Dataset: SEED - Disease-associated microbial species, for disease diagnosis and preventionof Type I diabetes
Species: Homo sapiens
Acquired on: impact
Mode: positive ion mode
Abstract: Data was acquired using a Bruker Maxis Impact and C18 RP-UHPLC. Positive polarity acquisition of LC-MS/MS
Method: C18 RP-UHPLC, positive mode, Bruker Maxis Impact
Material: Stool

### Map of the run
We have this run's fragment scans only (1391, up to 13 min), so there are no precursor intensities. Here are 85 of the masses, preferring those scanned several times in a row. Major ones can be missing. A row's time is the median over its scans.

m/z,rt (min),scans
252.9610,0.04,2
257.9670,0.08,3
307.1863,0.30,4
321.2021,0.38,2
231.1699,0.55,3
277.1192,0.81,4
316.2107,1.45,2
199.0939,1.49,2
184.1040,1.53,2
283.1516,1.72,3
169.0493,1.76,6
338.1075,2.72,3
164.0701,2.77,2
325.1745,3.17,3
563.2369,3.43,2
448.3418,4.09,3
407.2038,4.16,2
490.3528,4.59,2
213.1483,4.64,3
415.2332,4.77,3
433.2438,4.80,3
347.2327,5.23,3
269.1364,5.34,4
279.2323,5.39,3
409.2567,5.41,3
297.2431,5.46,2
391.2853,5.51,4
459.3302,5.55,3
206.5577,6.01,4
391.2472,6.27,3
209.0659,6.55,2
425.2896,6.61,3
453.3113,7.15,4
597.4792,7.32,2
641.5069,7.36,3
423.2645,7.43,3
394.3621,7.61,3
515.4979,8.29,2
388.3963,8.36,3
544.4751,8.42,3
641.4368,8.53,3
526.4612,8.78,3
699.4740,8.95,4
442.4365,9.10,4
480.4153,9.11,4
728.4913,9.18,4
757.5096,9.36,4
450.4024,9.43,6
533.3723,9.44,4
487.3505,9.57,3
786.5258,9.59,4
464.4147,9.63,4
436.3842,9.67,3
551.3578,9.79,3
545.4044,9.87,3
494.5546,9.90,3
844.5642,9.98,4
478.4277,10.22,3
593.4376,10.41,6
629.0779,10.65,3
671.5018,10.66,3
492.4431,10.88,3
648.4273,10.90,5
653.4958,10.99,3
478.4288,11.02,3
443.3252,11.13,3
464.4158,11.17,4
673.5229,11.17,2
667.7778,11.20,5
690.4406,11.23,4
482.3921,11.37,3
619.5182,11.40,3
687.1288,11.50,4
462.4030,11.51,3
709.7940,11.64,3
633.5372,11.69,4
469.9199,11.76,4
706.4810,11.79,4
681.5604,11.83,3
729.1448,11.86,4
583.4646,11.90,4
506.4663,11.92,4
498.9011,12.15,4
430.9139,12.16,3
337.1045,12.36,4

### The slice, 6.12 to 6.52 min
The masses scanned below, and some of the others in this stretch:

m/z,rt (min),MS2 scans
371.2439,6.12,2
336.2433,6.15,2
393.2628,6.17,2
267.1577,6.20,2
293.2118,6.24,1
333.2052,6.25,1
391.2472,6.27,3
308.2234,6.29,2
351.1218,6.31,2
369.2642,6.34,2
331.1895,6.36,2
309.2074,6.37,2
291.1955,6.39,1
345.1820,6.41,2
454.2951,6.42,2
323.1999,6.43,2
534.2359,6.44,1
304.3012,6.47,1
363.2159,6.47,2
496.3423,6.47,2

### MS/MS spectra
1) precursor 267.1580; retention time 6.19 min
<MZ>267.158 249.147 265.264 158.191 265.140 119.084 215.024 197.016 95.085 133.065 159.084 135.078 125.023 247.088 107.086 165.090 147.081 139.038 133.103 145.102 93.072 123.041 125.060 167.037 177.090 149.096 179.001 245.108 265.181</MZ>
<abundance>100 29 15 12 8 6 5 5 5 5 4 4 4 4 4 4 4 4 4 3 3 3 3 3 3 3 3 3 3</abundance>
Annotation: Ion formula probably C15H23O4+.
Annotated peaks: 93.072: C7H9+ (C8H14O4 lost); 95.085: C7H11+ (C8H12O4 lost); 107.086: C8H11+ (C7H12O4 lost); 119.084: C9H11+ (C6H12O4 lost); 125.023: C6H5O3+ (C9H18O lost); 125.060: C7H9O2+ (C8H14O2 lost); 133.065: C9H9O+ (C6H14O3 lost); 133.103: C10H13+ (C5H10O4 lost); 139.038: C7H7O3+ (C8H16O lost); 145.102: C11H13+ (C4H10O4 lost); 147.081: C10H11O+ (C5H12O3 lost); 149.096: C10H13O+ (C5H10O3 lost); 165.090: C10H13O2+ (C5H10O2 lost); 177.090: C11H13O2+ (C4H10O2 lost); 249.147: C15H21O3+ (H2O lost); 267.158: C15H23O4+ (precursor)
Possible structures for C15H22O4 [M+H]+ (probability): CC1=COC2OC3(C)CCC4C(C)CCC1C24OO3 (14%); none of these (86%)

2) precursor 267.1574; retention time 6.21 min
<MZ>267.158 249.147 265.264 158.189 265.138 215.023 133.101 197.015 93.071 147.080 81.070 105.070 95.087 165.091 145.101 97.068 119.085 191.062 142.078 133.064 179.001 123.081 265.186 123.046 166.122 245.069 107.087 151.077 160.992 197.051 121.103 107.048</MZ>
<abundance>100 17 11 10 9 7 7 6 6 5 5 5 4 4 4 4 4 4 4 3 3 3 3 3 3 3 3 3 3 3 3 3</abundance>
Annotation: Ion formula probably C15H23O4+.
Annotated peaks: 81.070: C6H9+ (C9H14O4 lost); 93.071: C7H9+ (C8H14O4 lost); 95.087: C7H11+ (C8H12O4 lost); 105.070: C8H9+ (C7H14O4 lost); 107.048: C7H7O+ (C8H16O3 lost); 107.087: C8H11+ (C7H12O4 lost); 119.085: C9H11+ (C6H12O4 lost); 123.046: C7H7O2+ (C8H16O2 lost); 123.081: C8H11O+ (C7H12O3 lost); 133.064: C9H9O+ (C6H14O3 lost); 133.101: C10H13+ (C5H10O4 lost); 145.101: C11H13+ (C4H10O4 lost); 147.080: C10H11O+ (C5H12O3 lost); 151.077: C9H11O2+ (C6H12O2 lost); 165.091: C10H13O2+ (C5H10O2 lost); 249.147: C15H21O3+ (H2O lost); 267.158: C15H23O4+ (precursor)
Possible structures for C15H22O4 [M+H]+ (probability): CC1=COC2OC3(C)CCC4C(C)CCC1C24OO3 (13%); none of these (87%)

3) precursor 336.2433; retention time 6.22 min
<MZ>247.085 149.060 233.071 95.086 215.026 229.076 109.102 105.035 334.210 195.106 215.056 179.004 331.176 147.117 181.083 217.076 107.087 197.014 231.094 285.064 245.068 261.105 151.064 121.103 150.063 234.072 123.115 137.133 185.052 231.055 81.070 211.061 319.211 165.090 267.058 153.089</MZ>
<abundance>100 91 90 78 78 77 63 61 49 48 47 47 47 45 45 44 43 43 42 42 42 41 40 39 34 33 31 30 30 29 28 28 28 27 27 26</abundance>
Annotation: Likely calcium adduct ion: CaC15H38NO4+.

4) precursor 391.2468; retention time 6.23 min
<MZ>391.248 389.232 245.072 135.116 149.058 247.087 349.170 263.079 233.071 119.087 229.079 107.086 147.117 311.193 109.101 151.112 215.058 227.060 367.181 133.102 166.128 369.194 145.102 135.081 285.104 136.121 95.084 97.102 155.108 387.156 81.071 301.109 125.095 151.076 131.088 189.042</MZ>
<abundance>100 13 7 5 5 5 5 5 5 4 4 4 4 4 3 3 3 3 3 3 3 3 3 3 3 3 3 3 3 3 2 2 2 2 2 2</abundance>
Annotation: Ion formula probably C21H36NaO5+. Another ion of the same compound would help confirm this.

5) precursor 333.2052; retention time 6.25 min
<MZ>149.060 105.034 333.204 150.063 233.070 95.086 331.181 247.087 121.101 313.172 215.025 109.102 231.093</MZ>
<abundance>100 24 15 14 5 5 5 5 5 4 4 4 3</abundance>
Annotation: Ion formula probably C20H29O4+. This scan alone may not settle the call.
Annotated peaks: 95.086: C7H11+; 105.034: C7H5O+; 121.101: C9H13+; 149.060: C9H9O2+ (C11H20O2 lost); 333.204: C20H29O4+ (precursor)

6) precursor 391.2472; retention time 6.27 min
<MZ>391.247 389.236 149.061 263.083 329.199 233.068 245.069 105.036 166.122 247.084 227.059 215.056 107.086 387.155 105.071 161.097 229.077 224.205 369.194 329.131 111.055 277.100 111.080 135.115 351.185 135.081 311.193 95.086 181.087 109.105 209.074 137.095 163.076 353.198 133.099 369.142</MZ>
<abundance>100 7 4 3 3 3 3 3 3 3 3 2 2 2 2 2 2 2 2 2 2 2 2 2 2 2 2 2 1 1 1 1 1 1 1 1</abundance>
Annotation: Composition C21H36NaO5+; not identified further. Another ion of the same compound would help confirm this.

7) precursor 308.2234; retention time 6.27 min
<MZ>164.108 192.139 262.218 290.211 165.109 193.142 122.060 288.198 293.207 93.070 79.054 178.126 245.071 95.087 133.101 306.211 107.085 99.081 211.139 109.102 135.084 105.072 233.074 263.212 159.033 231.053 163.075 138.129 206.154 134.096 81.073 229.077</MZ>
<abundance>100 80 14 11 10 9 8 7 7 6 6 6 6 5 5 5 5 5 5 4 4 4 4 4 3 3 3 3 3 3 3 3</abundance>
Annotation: C18H30NO3+; most likely C18H29NO3 as [M+H]+. No structure assigned. This scan alone may not settle the call.
Annotated peaks: 79.054: C6H7+; 93.070: C7H9+; 95.087: C7H11+; 99.081: C6H11O+; 105.072: C8H9+; 107.085: C8H11+; 109.102: C8H13+ (C10H17NO3 lost); 122.060: C7H8NO+ (C11H22O2 lost); 133.101: C10H13+ (C8H17NO3 lost); 164.108: C10H14NO+ (C8H16O2 lost); 192.139: C12H18NO+ (C6H12O2 lost); 262.218: C17H28NO+ (CH2O2 lost); 290.211: C18H28NO2+ (H2O lost)
Possible structures for C18H29NO3 [M+H]+ (probability): CCCCCc1ccc(C(=O)CCCCCCCC(=O)O)[nH]1 (in silico) (12%); none of these (88%)

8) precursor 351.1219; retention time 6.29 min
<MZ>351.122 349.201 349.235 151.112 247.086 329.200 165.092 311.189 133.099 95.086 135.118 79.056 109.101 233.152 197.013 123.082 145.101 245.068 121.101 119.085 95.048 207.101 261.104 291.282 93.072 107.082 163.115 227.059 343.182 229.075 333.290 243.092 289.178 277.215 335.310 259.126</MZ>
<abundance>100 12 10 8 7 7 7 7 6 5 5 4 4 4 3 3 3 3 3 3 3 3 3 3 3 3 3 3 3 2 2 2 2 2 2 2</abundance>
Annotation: Composition C19H20NaO5+; not identified further. Another ion of the same compound would help confirm this.

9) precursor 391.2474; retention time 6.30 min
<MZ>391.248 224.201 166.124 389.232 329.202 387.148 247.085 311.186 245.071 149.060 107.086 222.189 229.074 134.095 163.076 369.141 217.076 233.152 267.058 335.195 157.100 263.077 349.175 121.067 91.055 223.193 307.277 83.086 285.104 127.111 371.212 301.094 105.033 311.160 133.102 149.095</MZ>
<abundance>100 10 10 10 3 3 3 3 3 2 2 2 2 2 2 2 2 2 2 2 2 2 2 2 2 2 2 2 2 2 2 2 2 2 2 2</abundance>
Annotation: Composition C21H36NaO5+; not identified further. Another ion of the same compound would help confirm this.

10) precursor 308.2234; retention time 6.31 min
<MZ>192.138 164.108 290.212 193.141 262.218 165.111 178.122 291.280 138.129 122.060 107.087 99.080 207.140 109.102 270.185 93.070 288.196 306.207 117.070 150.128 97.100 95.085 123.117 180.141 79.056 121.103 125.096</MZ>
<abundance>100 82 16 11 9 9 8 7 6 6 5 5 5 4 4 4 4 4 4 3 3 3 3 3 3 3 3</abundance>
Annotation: C18H30NO3+; most likely C18H29NO3 as [M+H]+. No structure assigned. This scan alone may not settle the call.
Annotated peaks: 93.070: C7H9+; 99.080: C6H11O+; 107.087: C8H11+; 109.102: C8H13+ (C10H17NO3 lost); 122.060: C7H8NO+ (C11H22O2 lost); 138.129: C9H16N+ (C9H14O3 lost); 164.108: C10H14NO+ (C8H16O2 lost); 178.122: C11H16NO+ (C7H14O2 lost); 192.138: C12H18NO+ (C6H12O2 lost); 207.140: C13H19O2+ (C5H11NO lost); 262.218: C17H28NO+ (CH2O2 lost); 290.212: C18H28NO2+ (H2O lost)
Possible structures for C18H29NO3 [M+H]+ (probability): CCCCCc1ccc(C(=O)CCCCCCCC(=O)O)[nH]1 (in silico) (12%); none of these (88%)

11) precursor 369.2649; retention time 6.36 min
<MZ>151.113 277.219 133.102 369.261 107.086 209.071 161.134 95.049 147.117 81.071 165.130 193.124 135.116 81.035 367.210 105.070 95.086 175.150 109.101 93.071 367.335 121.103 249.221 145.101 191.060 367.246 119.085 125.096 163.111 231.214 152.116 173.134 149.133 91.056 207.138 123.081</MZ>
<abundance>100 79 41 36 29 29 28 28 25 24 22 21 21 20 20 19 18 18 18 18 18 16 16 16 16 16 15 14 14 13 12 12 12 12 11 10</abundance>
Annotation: A weak lead: MG 18:3;O, C21H36O5, [M+H]+.
Annotated peaks: 81.035: C5H5O+; 81.071: C6H9+; 93.071: C7H9+; 95.049: C6H7O+; 95.086: C7H11+; 105.070: C8H9+; 107.086: C8H11+; 109.101: C8H13+; 119.085: C9H11+; 121.103: C9H13+; 123.081: C8H11O+; 125.096: C8H13O+; 133.102: C10H13+; 135.116: C10H15+; 145.101: C11H13+; 147.117: C11H15+; 149.133: C11H17+; 151.113: C10H15O+; 161.134: C12H17+; 163.111: C11H15O+; 173.134: C13H17+; 175.150: C13H19+ (C8H18O5 lost); 193.124: C12H17O2+ (C9H20O3 lost); 207.138: C13H19O2+ (C8H18O3 lost); 249.221: C17H29O+ (C4H8O4 lost); 277.219: C18H29O2+ (C3H8O3 lost); 369.261: C21H37O5+ (precursor)

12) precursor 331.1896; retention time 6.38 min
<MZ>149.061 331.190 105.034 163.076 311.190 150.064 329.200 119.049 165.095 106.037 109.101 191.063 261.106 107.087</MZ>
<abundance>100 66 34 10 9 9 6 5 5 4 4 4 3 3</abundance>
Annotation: [M+Na]+ of C18H28O4; best candidate, uncertain: 2-(2-heptoxyethoxy)ethyl benzoate, CCCCCCCOCCOCCOC(=O)c1ccccc1.
Annotated peaks: 105.034: C7H5O+; 119.049: C8H7O+; 149.061: C9H9O2+ (C9H19NaO2 lost); 163.076: C10H11O2+ (C8H17NaO2 lost); 331.190: C18H28NaO4+ (precursor)
Possible structures for C18H28O4 [M+Na]+ (probability): 2-(2-heptoxyethoxy)ethyl benzoate, CCCCCCCOCCOCCOC(=O)c1ccccc1 (55%); none of these (45%)

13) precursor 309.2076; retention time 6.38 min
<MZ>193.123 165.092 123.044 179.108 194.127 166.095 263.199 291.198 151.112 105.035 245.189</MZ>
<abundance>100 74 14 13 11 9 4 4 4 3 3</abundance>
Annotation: Appears at about the same time as scan 12, and together they fit one molecule, C18H28O4, as [M+Na]+ there and [M+H]+ here. So this ion is probably C18H29O4+.
Annotated peaks: 123.044: C7H7O2+ (C11H22O2 lost); 165.092: C10H13O2+ (C8H16O2 lost); 179.108: C11H15O2+ (C7H14O2 lost); 193.123: C12H17O2+ (C6H12O2 lost); 263.199: C17H27O2+ (CH2O2 lost); 291.198: C18H27O3+ (H2O lost)

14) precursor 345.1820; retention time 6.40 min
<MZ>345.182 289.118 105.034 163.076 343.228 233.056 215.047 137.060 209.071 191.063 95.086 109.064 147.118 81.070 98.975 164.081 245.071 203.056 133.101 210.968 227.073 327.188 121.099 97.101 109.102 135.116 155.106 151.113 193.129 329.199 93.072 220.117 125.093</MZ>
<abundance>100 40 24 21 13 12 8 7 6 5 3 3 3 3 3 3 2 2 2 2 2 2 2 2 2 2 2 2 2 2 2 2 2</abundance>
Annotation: C15H31NaO5P+; most likely C15H31O5P as [M+Na]+. No structure assigned. Class: Organic phosphonic acids and derivatives. This scan alone may not settle the call.
Annotated peaks: 81.070: C6H9+; 95.086: C7H11+; 97.101: C7H13+; 105.034: C7H5O+; 109.064: C7H9O+; 109.102: C8H13+; 125.093: C6H14NaO+; 133.101: C10H13+; 137.060: C8H9O2+; 147.118: C11H15+; 151.113: C10H15O+; 163.076: C10H11O2+; 215.047: C7H13NaO4P+ (C8H18O lost); 233.056: C7H15NaO5P+ (C8H16 lost); 289.118: C11H23NaO5P+ (C4H8 lost); 345.182: C15H31NaO5P+ (precursor)
Possible structures for C15H31O5P [M+Na]+ (probability): butyl 3-dibutoxyphosphorylpropanoate, CCCCOC(=O)CCP(=O)(OCCCC)OCCCC (29%); butyl 2-dibutoxyphosphorylpropanoate, CCCCOC(=O)C(C)P(=O)(OCCCC)OCCCC (4%); none of these (67%)

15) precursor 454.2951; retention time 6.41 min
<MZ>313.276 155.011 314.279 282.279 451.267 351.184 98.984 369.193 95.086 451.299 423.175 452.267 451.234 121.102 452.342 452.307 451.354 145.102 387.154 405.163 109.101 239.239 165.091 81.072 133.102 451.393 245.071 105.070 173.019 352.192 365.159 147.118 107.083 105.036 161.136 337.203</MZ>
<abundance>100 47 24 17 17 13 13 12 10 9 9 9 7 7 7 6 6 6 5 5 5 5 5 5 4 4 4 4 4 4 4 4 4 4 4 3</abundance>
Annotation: A weak lead: LPE 16:0, C21H44NO7P, [M+H]+.
Annotated peaks: 81.072: C6H9+; 95.086: C7H11+; 98.984: H4O4P+; 109.101: C8H13+; 121.102: C9H13+; 133.102: C10H13+; 145.102: C11H13+; 165.091: C10H13O2+; 239.239: C16H31O+; 282.279: C18H36NO+ (C3H9O6P lost); 313.276: C19H37O3+ (C2H8NO4P lost)

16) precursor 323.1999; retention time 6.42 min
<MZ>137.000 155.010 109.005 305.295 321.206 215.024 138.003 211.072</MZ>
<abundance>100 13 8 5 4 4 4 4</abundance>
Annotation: Appears at about the same time as scan 14, and together they fit one molecule, C15H31O5P, as [M+Na]+ there and [M+H]+ here. So this ion is probably C15H32O5P+.
Annotated peaks: 109.005: C2H6O3P+; 137.000: C3H6O4P+ (C12H26O lost); 155.010: C3H8O5P+ (C12H24 lost)
Possible structures for C15H31O5P [M+H]+ (probability): butyl 3-dibutoxyphosphorylpropanoate, CCCCOC(=O)CCP(=O)(OCCCC)OCCCC (22%); butyl 2-dibutoxyphosphorylpropanoate, CCCCOC(=O)C(C)P(=O)(OCCCC)OCCCC (4%); none of these (74%)

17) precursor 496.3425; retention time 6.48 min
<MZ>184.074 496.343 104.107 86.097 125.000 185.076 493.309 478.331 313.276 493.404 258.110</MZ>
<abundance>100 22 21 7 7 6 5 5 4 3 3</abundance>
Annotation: Composition C24H51NO7P+; not identified further. Class: Glycerophospholipids.
Annotated peaks: 86.097: C5H12N+; 104.107: C5H14NO+; 125.000: C2H6O4P+; 478.331: C24H49NO6P+ (H2O lost); 496.343: C24H51NO7P+ (precursor)

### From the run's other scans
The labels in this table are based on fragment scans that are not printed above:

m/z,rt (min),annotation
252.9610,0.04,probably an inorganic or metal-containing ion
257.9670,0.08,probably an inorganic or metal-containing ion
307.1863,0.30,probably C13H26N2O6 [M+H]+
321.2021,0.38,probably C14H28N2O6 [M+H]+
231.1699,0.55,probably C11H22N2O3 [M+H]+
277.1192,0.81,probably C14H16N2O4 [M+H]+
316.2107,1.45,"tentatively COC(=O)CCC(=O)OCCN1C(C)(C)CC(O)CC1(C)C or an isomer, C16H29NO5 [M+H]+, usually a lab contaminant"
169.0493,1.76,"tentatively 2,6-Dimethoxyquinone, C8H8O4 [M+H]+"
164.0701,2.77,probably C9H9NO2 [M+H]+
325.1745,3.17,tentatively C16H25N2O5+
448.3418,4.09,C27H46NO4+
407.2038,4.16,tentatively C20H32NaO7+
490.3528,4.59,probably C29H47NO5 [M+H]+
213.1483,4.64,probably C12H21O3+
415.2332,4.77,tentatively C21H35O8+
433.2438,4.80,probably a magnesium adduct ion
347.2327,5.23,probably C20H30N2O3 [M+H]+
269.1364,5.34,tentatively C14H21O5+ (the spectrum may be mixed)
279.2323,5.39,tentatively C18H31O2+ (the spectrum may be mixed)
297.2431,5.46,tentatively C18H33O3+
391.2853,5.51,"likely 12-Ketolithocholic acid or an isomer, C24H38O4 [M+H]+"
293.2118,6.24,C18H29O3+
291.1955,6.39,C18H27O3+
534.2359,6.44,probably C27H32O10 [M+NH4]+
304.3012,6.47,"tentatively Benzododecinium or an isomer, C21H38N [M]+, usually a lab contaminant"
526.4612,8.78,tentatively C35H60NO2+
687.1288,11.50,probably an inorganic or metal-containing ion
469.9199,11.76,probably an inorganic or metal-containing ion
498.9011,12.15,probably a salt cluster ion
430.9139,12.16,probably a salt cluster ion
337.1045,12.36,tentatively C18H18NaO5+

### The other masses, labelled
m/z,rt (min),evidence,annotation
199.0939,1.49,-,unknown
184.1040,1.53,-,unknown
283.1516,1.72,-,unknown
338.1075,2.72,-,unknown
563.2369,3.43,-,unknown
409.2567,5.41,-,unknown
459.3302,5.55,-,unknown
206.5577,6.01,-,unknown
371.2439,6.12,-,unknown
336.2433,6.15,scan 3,probably a calcium adduct ion
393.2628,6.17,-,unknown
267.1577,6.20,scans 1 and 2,tentatively C15H23O4+
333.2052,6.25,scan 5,tentatively C20H29O4+
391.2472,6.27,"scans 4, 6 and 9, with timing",probably [M+Na]+ of the molecule that gives 369.2642 (tentatively MG 18:3;O)
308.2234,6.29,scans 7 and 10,probably C18H29NO3 [M+H]+
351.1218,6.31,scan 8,probably C19H20NaO5+
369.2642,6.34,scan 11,"tentatively MG 18:3;O, C21H36O5 [M+H]+"
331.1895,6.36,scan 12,"tentatively 2-(2-heptoxyethoxy)ethyl benzoate, C18H28O4 [M+Na]+, usually a lab contaminant"
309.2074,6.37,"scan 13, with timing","probably [M+H]+ of the molecule that gives 331.1895 (tentatively 2-(2-heptoxyethoxy)ethyl benzoate), usually a lab contaminant"
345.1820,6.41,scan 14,probably C15H31O5P [M+Na]+
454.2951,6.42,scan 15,"tentatively LPE 16:0, C21H44NO7P [M+H]+"
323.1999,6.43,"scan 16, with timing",probably [M+H]+ of the molecule that gives 345.1820 (C15H31O5P)
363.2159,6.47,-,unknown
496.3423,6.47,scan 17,C24H51NO7P+
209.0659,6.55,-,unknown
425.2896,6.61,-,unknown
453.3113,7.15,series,"likely a PEG-type polymer or detergent, in a series with steps of C2H4O"
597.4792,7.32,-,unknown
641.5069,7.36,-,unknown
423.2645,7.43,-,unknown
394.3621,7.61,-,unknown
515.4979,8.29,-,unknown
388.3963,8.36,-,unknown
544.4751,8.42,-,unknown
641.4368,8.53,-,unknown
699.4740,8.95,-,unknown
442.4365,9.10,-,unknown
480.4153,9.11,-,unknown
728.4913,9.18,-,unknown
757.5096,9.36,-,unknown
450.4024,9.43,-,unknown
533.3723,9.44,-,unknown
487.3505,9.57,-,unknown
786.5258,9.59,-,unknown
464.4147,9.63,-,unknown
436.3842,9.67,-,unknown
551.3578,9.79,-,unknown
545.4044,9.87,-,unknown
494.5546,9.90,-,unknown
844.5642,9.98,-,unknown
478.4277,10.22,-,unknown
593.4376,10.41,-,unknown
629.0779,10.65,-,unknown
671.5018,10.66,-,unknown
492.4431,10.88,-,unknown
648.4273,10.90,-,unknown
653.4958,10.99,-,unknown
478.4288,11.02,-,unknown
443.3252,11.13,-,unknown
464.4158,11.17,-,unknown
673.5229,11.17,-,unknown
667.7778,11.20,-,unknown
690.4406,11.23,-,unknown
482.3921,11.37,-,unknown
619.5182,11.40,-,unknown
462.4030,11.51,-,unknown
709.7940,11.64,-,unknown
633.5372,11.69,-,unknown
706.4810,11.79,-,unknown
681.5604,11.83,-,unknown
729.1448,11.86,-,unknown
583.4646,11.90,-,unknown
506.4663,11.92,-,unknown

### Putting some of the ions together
- At 6.34 min, 2 masses probably come from one molecule, tentatively MG 18:3;O (C21H36O5): 369.2642 [M+H]+ and 391.2472 [M+Na]+.
- At 6.36 min, 2 masses probably come from one molecule, tentatively 2-(2-heptoxyethoxy)ethyl benzoate (C18H28O4), usually a lab contaminant: 331.1895 [M+Na]+ and 309.2074 [M+H]+.
- At 6.41 min, 2 masses probably come from one molecule, C15H31O5P: 345.1820 [M+Na]+ and 323.1999 [M+H]+.